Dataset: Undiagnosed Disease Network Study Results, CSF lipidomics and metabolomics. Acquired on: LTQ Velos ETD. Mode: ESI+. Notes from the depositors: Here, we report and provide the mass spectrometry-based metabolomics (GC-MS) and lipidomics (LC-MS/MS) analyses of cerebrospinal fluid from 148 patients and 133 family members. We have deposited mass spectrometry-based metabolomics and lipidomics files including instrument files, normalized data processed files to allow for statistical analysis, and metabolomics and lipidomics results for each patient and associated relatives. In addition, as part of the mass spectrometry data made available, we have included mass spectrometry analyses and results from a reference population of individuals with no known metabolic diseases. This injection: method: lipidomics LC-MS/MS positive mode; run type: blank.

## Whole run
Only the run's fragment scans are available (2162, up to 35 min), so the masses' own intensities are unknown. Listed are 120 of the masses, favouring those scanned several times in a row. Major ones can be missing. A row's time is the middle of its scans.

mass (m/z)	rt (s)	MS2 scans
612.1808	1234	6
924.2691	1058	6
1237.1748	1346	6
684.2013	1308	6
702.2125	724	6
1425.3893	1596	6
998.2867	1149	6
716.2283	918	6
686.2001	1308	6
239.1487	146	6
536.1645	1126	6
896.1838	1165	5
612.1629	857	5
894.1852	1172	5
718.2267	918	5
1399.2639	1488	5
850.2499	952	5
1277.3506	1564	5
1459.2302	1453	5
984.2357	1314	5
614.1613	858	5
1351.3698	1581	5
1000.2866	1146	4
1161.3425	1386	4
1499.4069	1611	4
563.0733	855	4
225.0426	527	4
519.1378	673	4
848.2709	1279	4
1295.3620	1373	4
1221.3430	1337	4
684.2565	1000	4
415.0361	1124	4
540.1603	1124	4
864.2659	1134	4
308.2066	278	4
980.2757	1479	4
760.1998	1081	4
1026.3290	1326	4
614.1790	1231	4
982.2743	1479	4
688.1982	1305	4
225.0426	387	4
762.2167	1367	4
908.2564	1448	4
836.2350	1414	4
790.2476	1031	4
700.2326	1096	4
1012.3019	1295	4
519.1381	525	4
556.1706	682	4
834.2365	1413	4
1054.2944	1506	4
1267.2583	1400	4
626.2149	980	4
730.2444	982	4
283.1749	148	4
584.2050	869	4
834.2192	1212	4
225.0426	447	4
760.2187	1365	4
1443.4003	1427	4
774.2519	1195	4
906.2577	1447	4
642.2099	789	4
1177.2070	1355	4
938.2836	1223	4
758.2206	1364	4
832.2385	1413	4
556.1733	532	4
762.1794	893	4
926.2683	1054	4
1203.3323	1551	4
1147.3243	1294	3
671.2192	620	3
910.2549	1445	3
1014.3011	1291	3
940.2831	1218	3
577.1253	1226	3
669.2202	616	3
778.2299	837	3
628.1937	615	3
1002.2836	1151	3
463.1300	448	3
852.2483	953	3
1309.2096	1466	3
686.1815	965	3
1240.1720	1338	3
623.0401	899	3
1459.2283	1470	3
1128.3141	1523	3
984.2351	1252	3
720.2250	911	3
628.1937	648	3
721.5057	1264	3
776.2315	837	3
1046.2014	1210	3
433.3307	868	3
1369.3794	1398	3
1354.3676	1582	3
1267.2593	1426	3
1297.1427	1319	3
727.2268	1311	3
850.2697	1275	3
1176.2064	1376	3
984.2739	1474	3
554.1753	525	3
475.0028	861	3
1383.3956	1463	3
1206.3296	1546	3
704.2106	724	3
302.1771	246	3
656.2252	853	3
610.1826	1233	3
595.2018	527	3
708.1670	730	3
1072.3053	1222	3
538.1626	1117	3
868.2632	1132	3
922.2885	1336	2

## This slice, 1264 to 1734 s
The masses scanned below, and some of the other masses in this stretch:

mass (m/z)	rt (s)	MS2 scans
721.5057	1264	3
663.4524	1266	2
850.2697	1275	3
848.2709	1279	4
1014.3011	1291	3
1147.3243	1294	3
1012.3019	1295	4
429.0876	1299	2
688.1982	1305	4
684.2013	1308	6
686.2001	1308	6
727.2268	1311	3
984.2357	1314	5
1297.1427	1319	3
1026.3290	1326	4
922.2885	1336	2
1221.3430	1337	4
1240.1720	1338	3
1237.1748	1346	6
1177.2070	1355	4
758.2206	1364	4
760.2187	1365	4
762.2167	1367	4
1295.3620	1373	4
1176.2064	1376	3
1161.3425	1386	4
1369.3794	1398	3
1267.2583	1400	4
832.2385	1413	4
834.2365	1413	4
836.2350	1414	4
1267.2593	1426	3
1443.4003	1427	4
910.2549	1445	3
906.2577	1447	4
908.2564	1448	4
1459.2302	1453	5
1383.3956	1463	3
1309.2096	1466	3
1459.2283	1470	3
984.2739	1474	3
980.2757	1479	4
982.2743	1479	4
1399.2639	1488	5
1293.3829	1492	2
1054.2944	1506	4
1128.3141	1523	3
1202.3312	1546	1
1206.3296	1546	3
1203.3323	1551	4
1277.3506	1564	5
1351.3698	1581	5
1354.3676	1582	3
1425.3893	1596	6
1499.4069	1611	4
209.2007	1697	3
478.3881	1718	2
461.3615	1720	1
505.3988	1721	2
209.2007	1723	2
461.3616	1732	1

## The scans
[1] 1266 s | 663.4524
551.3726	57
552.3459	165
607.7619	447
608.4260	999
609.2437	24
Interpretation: The ion is C42H64O4P+. A better scan would help confirm this.

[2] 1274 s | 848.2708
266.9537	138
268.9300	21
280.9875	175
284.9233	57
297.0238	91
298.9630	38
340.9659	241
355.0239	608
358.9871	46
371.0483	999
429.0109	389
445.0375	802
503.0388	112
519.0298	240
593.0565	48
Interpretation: Likely siloxane background ion. A better scan would help confirm this.

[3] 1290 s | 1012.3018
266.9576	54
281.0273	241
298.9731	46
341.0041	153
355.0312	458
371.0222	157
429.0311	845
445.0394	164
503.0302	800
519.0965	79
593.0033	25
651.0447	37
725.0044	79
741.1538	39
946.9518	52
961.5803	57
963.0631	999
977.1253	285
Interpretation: Likely siloxane background ion. A better scan would help confirm this.

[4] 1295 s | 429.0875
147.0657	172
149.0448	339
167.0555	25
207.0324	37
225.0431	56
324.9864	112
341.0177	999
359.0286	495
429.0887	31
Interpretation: Likely siloxane background ion.

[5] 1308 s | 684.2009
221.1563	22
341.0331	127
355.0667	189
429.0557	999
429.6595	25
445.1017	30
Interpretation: Likely siloxane background ion. A better scan would help confirm this.

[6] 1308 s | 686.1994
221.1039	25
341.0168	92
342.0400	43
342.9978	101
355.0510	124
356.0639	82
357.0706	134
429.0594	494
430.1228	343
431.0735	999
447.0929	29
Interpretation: Likely siloxane background ion. A better scan would help confirm this.

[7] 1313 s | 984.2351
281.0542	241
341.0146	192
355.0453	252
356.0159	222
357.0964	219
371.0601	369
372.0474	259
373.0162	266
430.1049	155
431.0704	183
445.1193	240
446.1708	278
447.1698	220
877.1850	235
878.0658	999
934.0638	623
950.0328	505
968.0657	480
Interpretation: Likely siloxane background ion. A better scan would help confirm this.

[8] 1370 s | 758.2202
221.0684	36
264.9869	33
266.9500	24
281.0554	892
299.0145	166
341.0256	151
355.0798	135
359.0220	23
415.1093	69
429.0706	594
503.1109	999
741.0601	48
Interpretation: Likely siloxane background ion. A better scan would help confirm this.

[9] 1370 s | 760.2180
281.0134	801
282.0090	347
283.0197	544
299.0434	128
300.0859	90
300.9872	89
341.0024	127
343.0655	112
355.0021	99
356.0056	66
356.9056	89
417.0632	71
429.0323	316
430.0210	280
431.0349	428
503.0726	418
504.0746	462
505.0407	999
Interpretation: Likely siloxane background ion. A better scan would help confirm this.

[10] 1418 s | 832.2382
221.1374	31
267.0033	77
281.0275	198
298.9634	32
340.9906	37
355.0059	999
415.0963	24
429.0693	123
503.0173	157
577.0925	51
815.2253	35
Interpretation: Likely siloxane background ion. A better scan would help confirm this.

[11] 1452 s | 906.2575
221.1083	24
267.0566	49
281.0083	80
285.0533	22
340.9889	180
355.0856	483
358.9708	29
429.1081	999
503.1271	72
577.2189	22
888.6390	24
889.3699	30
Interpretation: Likely siloxane background ion. A better scan would help confirm this.

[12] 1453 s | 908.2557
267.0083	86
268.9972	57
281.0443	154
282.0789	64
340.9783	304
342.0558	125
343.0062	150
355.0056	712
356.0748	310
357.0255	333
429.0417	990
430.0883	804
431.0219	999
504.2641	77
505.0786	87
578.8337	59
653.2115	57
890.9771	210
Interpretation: Likely siloxane background ion. A better scan would help confirm this.

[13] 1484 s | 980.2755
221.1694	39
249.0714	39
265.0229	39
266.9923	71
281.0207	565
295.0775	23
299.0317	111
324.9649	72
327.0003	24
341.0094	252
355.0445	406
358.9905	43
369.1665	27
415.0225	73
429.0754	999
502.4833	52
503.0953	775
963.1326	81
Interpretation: Likely siloxane background ion. A better scan would help confirm this.

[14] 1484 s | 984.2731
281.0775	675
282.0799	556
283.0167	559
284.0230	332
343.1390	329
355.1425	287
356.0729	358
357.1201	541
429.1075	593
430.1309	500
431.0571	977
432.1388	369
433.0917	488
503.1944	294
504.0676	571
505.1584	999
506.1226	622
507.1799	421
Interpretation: Likely siloxane background ion. A better scan would help confirm this.

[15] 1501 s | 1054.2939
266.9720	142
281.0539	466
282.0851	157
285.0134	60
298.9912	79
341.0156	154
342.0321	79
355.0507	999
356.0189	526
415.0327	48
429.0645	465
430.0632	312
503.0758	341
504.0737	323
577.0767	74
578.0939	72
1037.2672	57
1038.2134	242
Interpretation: Likely siloxane background ion. A better scan would help confirm this.

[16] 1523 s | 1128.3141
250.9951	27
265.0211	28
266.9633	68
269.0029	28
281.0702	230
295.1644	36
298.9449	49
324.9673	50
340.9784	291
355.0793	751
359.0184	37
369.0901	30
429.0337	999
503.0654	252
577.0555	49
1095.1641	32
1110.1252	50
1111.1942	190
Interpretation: Likely siloxane background ion. A better scan would help confirm this.

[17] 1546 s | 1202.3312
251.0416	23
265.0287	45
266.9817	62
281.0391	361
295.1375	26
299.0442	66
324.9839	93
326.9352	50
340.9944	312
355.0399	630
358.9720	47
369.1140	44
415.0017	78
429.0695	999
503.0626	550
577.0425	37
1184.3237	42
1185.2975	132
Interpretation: Likely siloxane background ion. A better scan would help confirm this.

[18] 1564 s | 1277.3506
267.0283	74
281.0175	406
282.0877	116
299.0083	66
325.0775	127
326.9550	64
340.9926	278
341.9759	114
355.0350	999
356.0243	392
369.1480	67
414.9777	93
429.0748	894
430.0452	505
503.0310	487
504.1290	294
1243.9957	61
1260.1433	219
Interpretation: Likely siloxane background ion. A better scan would help confirm this.

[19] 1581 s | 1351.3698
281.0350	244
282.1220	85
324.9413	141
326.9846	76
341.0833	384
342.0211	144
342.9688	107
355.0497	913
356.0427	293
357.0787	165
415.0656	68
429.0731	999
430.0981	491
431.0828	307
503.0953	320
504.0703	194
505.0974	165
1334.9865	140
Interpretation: Likely siloxane background ion. A better scan would help confirm this.

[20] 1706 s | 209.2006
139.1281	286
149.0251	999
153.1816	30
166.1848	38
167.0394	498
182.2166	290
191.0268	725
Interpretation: The ion is C13H25N2+. A better scan would help confirm this. Much of the strong signal is not assigned to this ion.

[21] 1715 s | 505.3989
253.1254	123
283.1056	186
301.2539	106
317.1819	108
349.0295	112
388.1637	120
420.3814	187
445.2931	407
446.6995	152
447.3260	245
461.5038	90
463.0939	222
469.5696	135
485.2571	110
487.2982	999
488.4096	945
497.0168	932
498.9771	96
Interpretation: Ion formula probably C30H53N2O4+. A better scan would help confirm this. Much of the strong signal is not assigned to this ion.

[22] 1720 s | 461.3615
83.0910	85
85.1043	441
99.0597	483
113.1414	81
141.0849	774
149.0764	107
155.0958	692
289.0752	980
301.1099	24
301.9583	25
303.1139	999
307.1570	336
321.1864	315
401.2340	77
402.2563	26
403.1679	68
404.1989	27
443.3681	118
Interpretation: Ion formula probably C29H49O4+. A better scan would help confirm this. Much of the strong signal is not assigned to this ion.

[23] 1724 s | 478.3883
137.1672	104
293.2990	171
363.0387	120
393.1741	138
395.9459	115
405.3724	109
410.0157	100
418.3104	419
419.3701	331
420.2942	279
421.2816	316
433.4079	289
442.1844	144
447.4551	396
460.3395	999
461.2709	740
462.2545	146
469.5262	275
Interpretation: Ion formula probably C29H52NO4+. A better scan would help confirm this. Much of the strong signal is not assigned to this ion.

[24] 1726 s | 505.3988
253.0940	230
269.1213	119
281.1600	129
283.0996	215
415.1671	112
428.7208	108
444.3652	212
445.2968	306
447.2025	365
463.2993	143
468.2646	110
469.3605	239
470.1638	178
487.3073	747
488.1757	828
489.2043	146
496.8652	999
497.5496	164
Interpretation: Ion formula probably C30H53N2O4+. A better scan would help confirm this. Much of the strong signal is not assigned to this ion.

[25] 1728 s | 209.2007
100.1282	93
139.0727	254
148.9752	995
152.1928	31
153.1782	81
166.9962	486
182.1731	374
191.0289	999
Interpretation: The ion is C13H25N2+. A better scan would help confirm this. Much of the strong signal is not assigned to this ion.

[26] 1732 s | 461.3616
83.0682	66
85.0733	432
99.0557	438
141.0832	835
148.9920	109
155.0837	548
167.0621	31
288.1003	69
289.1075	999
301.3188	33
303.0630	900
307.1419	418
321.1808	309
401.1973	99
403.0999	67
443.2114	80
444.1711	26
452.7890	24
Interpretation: Ion formula probably C29H49O4+. This ion alone may not settle the call. Much of the strong signal is not assigned to this ion.

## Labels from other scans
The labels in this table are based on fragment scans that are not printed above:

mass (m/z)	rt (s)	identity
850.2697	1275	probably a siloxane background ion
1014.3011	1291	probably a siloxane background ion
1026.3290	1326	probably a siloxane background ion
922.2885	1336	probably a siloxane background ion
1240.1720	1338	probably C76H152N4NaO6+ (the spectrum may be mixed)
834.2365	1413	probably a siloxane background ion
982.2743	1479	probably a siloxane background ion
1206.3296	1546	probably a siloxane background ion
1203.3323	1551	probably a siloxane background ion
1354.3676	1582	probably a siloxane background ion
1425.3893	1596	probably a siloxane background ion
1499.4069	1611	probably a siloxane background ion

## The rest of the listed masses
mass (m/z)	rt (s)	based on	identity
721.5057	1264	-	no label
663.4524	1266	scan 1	probably C42H64O4P+
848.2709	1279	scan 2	probably a siloxane background ion
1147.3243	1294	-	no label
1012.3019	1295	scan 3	probably a siloxane background ion
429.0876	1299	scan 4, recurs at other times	probably a siloxane background ion (perhaps background, or a peak's tail)
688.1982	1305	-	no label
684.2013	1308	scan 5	probably a siloxane background ion
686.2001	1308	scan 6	probably a siloxane background ion
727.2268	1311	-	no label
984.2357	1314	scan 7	probably a siloxane background ion
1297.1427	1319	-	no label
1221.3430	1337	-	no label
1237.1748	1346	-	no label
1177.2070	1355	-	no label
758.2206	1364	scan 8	probably a siloxane background ion
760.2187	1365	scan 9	probably a siloxane background ion
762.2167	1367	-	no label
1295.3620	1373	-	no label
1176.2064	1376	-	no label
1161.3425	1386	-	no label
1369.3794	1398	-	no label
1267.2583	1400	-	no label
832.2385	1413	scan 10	probably a siloxane background ion
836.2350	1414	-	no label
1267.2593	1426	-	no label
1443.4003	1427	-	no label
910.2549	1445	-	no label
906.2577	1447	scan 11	probably a siloxane background ion
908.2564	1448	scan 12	probably a siloxane background ion
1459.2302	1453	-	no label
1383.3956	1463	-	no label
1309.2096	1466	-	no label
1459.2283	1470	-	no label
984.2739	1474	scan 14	probably a siloxane background ion
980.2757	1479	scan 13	probably a siloxane background ion
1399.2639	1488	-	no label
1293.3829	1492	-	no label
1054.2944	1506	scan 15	probably a siloxane background ion
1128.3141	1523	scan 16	probably a siloxane background ion
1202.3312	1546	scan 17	probably a siloxane background ion
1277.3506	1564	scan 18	probably a siloxane background ion
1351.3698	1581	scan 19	probably a siloxane background ion
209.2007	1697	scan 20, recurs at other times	probably C13H25N2+ (the spectrum may be mixed) (perhaps background, or a peak's tail)
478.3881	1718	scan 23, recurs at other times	tentatively C29H52NO4+ (the spectrum may be mixed) (perhaps background, or a peak's tail)
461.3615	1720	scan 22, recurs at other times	tentatively C29H49O4+ (the spectrum may be mixed) (perhaps background, or a peak's tail)
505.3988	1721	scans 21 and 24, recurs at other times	tentatively C30H53N2O4+ (the spectrum may be mixed) (perhaps background, or a peak's tail)
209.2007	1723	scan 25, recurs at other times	probably C13H25N2+ (the spectrum may be mixed) (perhaps background, or a peak's tail)
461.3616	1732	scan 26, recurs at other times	tentatively C29H49O4+ (the spectrum may be mixed) (perhaps background, or a peak's tail)